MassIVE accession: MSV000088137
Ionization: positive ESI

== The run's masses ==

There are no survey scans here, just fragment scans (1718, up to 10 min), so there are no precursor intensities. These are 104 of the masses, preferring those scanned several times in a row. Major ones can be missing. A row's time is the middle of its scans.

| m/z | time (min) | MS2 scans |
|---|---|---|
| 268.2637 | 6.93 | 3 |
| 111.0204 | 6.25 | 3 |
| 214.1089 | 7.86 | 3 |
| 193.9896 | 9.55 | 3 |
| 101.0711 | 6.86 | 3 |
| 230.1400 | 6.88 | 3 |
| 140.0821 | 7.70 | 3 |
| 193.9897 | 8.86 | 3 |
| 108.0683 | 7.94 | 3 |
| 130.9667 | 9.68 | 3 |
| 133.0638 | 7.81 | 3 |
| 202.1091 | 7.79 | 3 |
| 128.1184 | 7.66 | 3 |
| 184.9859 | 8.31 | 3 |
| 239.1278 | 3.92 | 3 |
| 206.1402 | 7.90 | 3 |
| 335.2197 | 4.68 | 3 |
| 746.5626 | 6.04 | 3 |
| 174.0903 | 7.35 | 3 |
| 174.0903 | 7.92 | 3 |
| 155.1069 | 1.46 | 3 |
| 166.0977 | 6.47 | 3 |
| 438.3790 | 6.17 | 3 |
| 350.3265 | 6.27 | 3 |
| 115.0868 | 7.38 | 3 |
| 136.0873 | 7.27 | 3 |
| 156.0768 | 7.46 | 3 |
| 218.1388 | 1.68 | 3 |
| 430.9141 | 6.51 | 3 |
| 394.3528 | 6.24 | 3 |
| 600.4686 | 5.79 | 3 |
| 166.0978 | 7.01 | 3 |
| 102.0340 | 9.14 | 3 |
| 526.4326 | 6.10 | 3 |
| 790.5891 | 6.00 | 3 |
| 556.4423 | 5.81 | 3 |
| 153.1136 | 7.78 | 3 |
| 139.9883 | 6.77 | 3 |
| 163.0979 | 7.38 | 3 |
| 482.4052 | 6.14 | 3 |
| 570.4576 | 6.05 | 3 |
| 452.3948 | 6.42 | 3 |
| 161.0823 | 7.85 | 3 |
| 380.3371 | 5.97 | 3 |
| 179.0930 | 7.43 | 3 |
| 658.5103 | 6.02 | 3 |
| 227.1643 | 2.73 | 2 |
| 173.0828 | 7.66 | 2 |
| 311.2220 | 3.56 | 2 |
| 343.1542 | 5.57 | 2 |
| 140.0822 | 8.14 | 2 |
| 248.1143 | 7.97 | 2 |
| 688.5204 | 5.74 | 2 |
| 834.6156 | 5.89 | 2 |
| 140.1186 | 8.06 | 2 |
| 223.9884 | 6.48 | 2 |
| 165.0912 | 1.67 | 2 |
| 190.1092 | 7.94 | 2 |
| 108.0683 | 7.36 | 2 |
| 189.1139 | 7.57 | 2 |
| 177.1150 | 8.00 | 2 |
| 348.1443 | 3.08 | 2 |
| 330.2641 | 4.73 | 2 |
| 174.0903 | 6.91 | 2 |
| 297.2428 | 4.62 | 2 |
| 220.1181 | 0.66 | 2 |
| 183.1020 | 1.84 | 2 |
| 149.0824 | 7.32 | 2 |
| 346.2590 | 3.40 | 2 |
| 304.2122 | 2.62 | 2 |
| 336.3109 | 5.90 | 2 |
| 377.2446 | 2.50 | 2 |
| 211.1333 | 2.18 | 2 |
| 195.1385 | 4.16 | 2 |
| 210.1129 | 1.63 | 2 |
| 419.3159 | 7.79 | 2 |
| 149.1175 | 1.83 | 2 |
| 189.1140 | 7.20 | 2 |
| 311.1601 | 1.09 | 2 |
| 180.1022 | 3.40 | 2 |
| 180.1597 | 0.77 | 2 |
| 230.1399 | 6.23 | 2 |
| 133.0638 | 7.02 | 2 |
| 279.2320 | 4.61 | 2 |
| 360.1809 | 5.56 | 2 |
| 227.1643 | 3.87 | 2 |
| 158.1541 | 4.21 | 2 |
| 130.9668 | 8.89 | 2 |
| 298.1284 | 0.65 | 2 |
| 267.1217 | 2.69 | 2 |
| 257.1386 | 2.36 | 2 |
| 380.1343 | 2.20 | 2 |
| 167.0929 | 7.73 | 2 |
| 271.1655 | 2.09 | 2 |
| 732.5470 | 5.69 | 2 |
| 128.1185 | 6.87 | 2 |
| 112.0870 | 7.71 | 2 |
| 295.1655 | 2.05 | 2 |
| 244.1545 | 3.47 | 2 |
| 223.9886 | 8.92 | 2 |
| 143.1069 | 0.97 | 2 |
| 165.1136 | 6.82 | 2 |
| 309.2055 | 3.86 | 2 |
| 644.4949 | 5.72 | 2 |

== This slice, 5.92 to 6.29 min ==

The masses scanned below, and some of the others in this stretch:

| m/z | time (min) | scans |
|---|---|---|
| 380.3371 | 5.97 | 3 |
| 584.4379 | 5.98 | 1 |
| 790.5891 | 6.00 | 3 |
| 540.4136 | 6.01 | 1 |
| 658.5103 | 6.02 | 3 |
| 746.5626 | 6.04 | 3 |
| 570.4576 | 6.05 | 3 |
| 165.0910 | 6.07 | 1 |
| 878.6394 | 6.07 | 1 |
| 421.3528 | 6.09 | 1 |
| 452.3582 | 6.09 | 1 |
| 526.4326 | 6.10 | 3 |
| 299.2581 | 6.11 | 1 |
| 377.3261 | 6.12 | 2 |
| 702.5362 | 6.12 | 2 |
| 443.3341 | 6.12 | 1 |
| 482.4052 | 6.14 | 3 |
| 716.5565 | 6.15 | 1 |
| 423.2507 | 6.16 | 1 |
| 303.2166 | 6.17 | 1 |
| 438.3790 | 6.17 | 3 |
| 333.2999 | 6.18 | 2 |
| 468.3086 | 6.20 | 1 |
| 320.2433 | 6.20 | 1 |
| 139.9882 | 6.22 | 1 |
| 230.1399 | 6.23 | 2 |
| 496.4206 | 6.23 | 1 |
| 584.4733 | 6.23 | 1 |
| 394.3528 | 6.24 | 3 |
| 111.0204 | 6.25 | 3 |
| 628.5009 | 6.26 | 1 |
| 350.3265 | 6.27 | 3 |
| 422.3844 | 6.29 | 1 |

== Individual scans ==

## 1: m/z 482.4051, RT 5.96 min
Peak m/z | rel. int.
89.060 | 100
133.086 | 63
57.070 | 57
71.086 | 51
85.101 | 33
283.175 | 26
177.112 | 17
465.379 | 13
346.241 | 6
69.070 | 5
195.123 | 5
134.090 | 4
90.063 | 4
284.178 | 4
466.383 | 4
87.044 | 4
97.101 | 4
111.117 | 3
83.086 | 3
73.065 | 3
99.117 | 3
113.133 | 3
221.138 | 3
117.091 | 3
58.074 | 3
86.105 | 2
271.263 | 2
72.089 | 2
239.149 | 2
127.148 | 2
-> C25H56NO7+; most likely C25H52O7 as [M+NH4]+. No structure assigned. Likely class: Organooxygen compounds.
Peak formulas, by exact mass: m/z 57.070 C4H9+ | m/z 69.070 C5H9+ | m/z 71.086 C5H11+ | m/z 85.101 C6H13+ | m/z 195.123 C8H19O5+ | m/z 283.175 C12H27O7+ (loss of C13H29N) | m/z 465.379 C25H53O7+ (loss of NH3)

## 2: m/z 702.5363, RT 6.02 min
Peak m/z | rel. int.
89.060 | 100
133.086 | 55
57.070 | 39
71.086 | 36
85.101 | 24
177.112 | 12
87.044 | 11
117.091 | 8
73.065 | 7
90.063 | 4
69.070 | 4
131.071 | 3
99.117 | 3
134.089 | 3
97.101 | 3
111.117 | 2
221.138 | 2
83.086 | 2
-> C35H76NO12+; most likely C35H72O12 as [M+NH4]+. No structure assigned. Likely class: Organooxygen compounds.
Peak formulas, by exact mass: m/z 57.070 C4H9+ | m/z 71.086 C5H11+ | m/z 73.065 C4H9O+ | m/z 85.101 C6H13+ | m/z 87.044 C4H7O2+ | m/z 89.060 C4H9O2+ | m/z 117.091 C6H13O2+ | m/z 133.086 C6H13O3+ | m/z 177.112 C8H17O4+

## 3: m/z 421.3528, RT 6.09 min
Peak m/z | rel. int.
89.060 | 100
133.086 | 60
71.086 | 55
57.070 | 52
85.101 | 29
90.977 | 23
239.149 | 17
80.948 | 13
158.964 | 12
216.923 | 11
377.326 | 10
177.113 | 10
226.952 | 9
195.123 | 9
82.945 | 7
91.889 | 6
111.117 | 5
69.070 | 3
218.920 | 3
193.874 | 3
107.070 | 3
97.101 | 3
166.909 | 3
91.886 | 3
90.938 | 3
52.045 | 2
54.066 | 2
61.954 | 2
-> C23H49O6+; most likely C23H48O6 as [M+H]+. No structure assigned. Likely class: Organooxygen compounds.
Possible structures for C23H48O6 [M+H]+ (probability): 2-[2-[2-[2-(2-tridecoxyethoxy)ethoxy]ethoxy]ethoxy]ethanol, CCCCCCCCCCCCCOCCOCCOCCOCCOCCO 48% | other 52%
Peak formulas, by exact mass: m/z 57.070 C4H9+ | m/z 71.086 C5H11+ | m/z 85.101 C6H13+ | m/z 111.117 C8H15+ | m/z 195.123 C8H19O5+ | m/z 239.149 C10H23O6+ (loss of C13H26) | m/z 377.326 C21H45O5+ (loss of C2H4O)

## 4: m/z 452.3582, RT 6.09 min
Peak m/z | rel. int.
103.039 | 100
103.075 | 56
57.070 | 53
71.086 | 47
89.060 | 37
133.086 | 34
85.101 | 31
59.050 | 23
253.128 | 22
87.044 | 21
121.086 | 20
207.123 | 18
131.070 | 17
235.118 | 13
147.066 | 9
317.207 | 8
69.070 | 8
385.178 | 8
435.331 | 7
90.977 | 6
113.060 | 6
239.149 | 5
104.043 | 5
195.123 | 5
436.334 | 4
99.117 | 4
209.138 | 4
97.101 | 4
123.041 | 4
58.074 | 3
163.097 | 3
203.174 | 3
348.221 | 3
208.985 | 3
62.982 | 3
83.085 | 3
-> C23H50NO7+; most likely C23H46O7 as [M+NH4]+. No structure assigned. Likely class: Carboxylic acids and derivatives.
Peak formulas, by exact mass: m/z 57.070 C4H9+ | m/z 59.050 C3H7O+ | m/z 69.070 C5H9+ | m/z 71.086 C5H11+ | m/z 85.101 C6H13+ | m/z 87.044 C4H7O2+ | m/z 89.060 C4H9O2+ | m/z 99.117 C7H15+ | m/z 103.039 C4H7O3+ | m/z 103.075 C5H11O2+ | m/z 113.060 C6H9O2+ | m/z 121.086 C5H13O3+ | m/z 131.070 C6H11O3+ | m/z 133.086 C6H13O3+ | m/z 147.066 C6H11O4+ | m/z 195.123 C8H19O5+ | m/z 207.123 C9H19O5+ | m/z 209.138 C9H21O5+ | m/z 235.118 C10H19O6+ | m/z 239.149 C10H23O6+ | m/z 253.128 C10H21O7+ (loss of C13H29N) | m/z 435.331 C23H47O7+ (loss of NH3)

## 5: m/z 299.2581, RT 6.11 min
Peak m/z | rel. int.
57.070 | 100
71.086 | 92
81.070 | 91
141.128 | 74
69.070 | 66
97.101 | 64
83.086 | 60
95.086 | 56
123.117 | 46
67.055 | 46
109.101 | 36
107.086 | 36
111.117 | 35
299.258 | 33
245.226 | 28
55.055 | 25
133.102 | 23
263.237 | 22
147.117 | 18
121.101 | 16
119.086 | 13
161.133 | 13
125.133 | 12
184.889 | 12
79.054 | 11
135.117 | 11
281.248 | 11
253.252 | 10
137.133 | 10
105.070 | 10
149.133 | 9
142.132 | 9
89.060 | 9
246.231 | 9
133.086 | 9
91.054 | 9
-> Ion formula C18H35O3+; adduct and structure open.
Peak formulas, by exact mass: m/z 55.055 C4H7+ | m/z 57.070 C4H9+ | m/z 67.055 C5H7+ | m/z 69.070 C5H9+ | m/z 71.086 C5H11+ | m/z 79.054 C6H7+ | m/z 81.070 C6H9+ | m/z 83.086 C6H11+ | m/z 91.054 C7H7+ | m/z 95.086 C7H11+ | m/z 97.101 C7H13+ | m/z 105.070 C8H9+ | m/z 107.086 C8H11+ | m/z 109.101 C8H13+ (loss of C10H22O3) | m/z 111.117 C8H15+ (loss of C10H20O3) | m/z 119.086 C9H11+ | m/z 121.101 C9H13+ | m/z 123.117 C9H15+ (loss of C9H20O3) | m/z 125.133 C9H17+ (loss of C9H18O3) | m/z 133.102 C10H13+ | m/z 135.117 C10H15+ | m/z 137.133 C10H17+ (loss of C8H18O3) | m/z 141.128 C9H17O+ (loss of C9H18O2) | m/z 147.117 C11H15+ | m/z 149.133 C11H17+ | m/z 161.133 C12H17+ | m/z 245.226 C18H29+ (loss of 3 H2O) | m/z 253.252 C17H33O+ (loss of CH2O2) | m/z 263.237 C18H31O+ (loss of 2 H2O) | m/z 281.248 C18H33O2+ (loss of H2O) | m/z 299.258 C18H35O3+ (precursor)

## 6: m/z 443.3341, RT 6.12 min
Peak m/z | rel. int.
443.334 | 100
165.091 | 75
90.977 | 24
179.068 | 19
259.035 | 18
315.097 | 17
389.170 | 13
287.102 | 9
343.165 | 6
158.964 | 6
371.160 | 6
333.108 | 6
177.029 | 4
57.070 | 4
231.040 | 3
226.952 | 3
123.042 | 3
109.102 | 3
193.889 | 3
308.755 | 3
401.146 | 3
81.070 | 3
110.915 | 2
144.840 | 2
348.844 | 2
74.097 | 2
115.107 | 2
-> Elutes with scan 3, and the two masses fit one molecule, C23H48O6, as [M+H]+ there and [M+Na]+ here. That would make the ion C23H48NaO6+.
Peak formulas, by exact mass: m/z 57.070 C4H9+ | m/z 165.091 C10H13O2+ | m/z 443.334 C23H48NaO6+ (precursor)

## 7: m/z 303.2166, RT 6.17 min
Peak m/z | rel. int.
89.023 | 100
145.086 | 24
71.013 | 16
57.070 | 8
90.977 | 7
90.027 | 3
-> Tentatively dibutyl 2-butoxybutanedioate, CCCCOC(=O)CC(OCCCC)C(=O)OCCCC (C16H30O5, [M+H]+).
Possible structures for C16H30O5 [M+H]+ (probability): dibutyl 2-butoxybutanedioate, CCCCOC(=O)CC(OCCCC)C(=O)OCCCC 60% | bis(2-methylpropyl) 2-(2-methylpropoxy)butanedioate, CC(C)COC(=O)CC(OCC(C)C)C(=O)OCC(C)C 9% | other 31%
Peak formulas, by exact mass: m/z 57.070 C4H9+ | m/z 71.013 C3H3O2+ | m/z 89.023 C3H5O3+ | m/z 145.086 C7H13O3+ (loss of C9H18O2)

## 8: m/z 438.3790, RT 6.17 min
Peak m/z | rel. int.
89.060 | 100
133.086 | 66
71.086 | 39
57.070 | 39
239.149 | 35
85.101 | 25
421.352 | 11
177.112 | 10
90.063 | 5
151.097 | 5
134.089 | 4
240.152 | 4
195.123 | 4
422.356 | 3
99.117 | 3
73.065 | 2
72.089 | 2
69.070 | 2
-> Appears at about the same time as scan 3, and together they fit one molecule, C23H48O6, as [M+H]+ there and [M+NH4]+ here. That would make the ion C23H52NO6+.
Peak formulas, by exact mass: m/z 57.070 C4H9+ | m/z 71.086 C5H11+ | m/z 85.101 C6H13+ | m/z 151.097 C6H15O4+ | m/z 239.149 C10H23O6+ (loss of C13H29N) | m/z 421.352 C23H49O6+ (loss of NH3)

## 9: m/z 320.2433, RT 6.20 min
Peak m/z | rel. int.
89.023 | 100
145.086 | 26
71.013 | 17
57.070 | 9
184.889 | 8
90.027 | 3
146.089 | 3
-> Appears at about the same time as scan 7, and together they fit one molecule, C16H30O5, as [M+H]+ there and [M+NH4]+ here. The ion is then C16H34NO5+.
Peak formulas, by exact mass: m/z 57.070 C4H9+ | m/z 71.013 C3H3O2+ | m/z 89.023 C3H5O3+ | m/z 145.086 C7H13O3+ (loss of C9H21NO2)

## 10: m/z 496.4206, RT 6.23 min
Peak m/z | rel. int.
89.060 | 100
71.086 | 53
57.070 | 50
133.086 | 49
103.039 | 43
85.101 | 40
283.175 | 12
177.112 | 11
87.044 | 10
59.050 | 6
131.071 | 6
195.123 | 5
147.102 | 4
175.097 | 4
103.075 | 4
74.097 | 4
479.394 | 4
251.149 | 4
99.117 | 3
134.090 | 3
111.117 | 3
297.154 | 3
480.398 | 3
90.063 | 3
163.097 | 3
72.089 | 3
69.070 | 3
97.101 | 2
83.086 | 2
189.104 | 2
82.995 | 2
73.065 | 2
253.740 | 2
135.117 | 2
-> C26H58NO7+; most likely C26H54O7 as [M+NH4]+. No structure assigned. Likely class: Organooxygen compounds.
Possible structures for C26H54O7 [M+NH4]+ (probability): 3,6,9,12,15,18-Hexaoxadotriacontan-1-ol, CCCCCCCCCCCCCCOCCOCCOCCOCCOCCOCCO 48% | other 52%
Peak formulas, by exact mass: m/z 57.070 C4H9+ | m/z 59.050 C3H7O+ | m/z 71.086 C5H11+ | m/z 85.101 C6H13+ | m/z 87.044 C4H7O2+ | m/z 103.039 C4H7O3+ | m/z 131.071 C6H11O3+ | m/z 147.102 C7H15O3+ | m/z 175.097 C8H15O4+ | m/z 195.123 C8H19O5+ | m/z 283.175 C12H27O7+

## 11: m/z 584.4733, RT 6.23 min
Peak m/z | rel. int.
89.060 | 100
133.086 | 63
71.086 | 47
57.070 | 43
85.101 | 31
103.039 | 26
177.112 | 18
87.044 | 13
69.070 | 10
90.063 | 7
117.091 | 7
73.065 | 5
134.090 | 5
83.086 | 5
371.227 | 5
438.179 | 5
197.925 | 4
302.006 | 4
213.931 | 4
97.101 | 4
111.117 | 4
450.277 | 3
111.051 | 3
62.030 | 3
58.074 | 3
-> C30H66NO9+; most likely C30H62O9 as [M+NH4]+. No structure assigned. Likely class: Organooxygen compounds.
Possible structures for C30H62O9 [M+NH4]+ (probability): CCCCCCCCCCCCCCOCCOCCOCCOCCOCCOCCOCCOCCO 50% | other 50%
Peak formulas, by exact mass: m/z 57.070 C4H9+ | m/z 69.070 C5H9+ | m/z 71.086 C5H11+ | m/z 73.065 C4H9O+ | m/z 83.086 C6H11+ | m/z 85.101 C6H13+ | m/z 87.044 C4H7O2+ | m/z 89.060 C4H9O2+ | m/z 103.039 C4H7O3+ | m/z 117.091 C6H13O2+ | m/z 133.086 C6H13O3+ | m/z 177.112 C8H17O4+ | m/z 371.227 C16H35O9+

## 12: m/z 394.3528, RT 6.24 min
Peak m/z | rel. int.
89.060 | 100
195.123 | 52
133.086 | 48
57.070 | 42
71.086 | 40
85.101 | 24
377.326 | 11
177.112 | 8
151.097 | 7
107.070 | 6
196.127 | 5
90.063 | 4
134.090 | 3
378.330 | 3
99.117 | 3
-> C21H48NO5+; most likely C21H44O5 as [M+NH4]+. No structure assigned. Likely class: Organooxygen compounds.
Peak formulas, by exact mass: m/z 57.070 C4H9+ | m/z 71.086 C5H11+ | m/z 85.101 C6H13+ | m/z 107.070 C4H11O3+ | m/z 151.097 C6H15O4+ | m/z 195.123 C8H19O5+ (loss of C13H29N) | m/z 377.326 C21H45O5+ (loss of NH3)

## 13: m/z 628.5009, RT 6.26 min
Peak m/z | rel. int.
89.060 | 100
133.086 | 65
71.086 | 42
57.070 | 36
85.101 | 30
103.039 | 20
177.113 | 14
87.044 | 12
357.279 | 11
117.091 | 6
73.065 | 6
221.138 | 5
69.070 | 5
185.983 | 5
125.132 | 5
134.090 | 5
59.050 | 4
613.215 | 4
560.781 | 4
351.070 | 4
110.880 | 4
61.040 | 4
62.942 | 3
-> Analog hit: Polidocanol | CCCCCCCCCCCCOCCOCCOCCOCCOCCOCCOCCOCCOCCO | [M+NH4]+ | delta +28.0313 | +C2H4. Ion C32H70NO10+, neutral C32H66O10. Suggests C2H4 more (chain two carbons longer, or two methyls). The link is tentative.
Peak formulas, by exact mass: m/z 57.070 C4H9+ | m/z 69.070 C5H9+ | m/z 71.086 C5H11+ | m/z 73.065 C4H9O+ | m/z 85.101 C6H13+ | m/z 87.044 C4H7O2+ | m/z 89.060 C4H9O2+ | m/z 117.091 C6H13O2+ | m/z 125.132 C9H17+ | m/z 133.086 C6H13O3+ | m/z 177.113 C8H17O4+ | m/z 221.138 C10H21O5+

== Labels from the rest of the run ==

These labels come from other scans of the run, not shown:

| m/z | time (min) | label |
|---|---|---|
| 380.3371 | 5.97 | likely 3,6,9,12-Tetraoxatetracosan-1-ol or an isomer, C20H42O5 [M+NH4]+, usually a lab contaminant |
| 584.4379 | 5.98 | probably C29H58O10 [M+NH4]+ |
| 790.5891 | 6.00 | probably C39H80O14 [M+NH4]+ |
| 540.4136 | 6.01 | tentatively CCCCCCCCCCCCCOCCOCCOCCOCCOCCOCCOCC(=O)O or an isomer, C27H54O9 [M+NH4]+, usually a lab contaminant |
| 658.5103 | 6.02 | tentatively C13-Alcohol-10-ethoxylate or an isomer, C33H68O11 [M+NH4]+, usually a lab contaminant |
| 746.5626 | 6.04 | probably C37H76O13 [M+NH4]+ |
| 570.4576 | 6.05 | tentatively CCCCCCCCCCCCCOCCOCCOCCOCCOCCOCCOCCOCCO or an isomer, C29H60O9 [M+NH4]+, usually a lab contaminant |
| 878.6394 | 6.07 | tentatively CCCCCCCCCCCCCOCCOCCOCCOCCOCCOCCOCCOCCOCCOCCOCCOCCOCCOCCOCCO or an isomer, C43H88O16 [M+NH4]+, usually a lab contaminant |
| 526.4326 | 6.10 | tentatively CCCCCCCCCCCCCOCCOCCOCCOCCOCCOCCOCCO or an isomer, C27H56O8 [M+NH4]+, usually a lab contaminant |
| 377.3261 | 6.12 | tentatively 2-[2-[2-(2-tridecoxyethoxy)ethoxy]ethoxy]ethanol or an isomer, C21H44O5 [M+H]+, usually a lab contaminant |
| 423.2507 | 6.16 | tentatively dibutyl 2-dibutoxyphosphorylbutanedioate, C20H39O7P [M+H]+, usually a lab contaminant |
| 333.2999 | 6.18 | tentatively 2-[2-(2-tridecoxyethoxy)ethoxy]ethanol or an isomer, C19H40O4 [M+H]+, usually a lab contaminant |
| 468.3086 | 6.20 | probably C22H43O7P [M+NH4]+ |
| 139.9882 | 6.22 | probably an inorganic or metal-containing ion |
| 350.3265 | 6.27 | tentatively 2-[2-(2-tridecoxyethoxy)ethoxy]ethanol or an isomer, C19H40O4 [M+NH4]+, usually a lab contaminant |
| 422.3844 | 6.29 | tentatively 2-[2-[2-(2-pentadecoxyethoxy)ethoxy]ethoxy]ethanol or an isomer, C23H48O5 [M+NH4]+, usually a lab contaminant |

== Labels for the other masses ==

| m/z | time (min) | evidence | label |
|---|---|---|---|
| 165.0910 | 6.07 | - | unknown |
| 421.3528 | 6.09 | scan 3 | probably C23H48O6 [M+H]+ |
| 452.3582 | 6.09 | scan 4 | probably C23H46O7 [M+NH4]+ |
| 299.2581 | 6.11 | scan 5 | C18H35O3+ |
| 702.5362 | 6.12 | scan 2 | probably C35H72O12 [M+NH4]+ |
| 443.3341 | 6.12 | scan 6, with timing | probably [M+Na]+ of the molecule that gives 421.3528 (C23H48O6) |
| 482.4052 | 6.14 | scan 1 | probably C25H52O7 [M+NH4]+, in a PEG-type series, so probably a contaminant |
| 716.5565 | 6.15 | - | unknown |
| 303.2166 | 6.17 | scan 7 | tentatively dibutyl 2-butoxybutanedioate, C16H30O5 [M+H]+, usually a lab contaminant |
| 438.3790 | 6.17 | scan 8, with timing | probably [M+NH4]+ of the molecule that gives 421.3528 (C23H48O6) |
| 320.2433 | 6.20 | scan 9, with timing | probably [M+NH4]+ of the molecule that gives 303.2166 (tentatively dibutyl 2-butoxybutanedioate), usually a lab contaminant |
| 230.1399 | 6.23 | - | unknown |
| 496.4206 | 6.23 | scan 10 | probably C26H54O7 [M+NH4]+ |
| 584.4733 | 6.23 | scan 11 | probably C30H62O9 [M+NH4]+ |
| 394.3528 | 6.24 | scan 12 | probably C21H44O5 [M+NH4]+, in a PEG-type series, so probably a contaminant |
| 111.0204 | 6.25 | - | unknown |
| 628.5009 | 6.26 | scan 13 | probably C32H66O10 [M+NH4]+ |

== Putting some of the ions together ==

- At 6.09 min, 3 masses probably come from one molecule, C23H48O6: 421.3528 [M+H]+, 443.3341 [M+Na]+ and 438.3790 [M+NH4]+.
- At 6.17 min, 2 masses probably come from one molecule, tentatively dibutyl 2-butoxybutanedioate (C16H30O5), usually a lab contaminant: 303.2166 [M+H]+ and 320.2433 [M+NH4]+.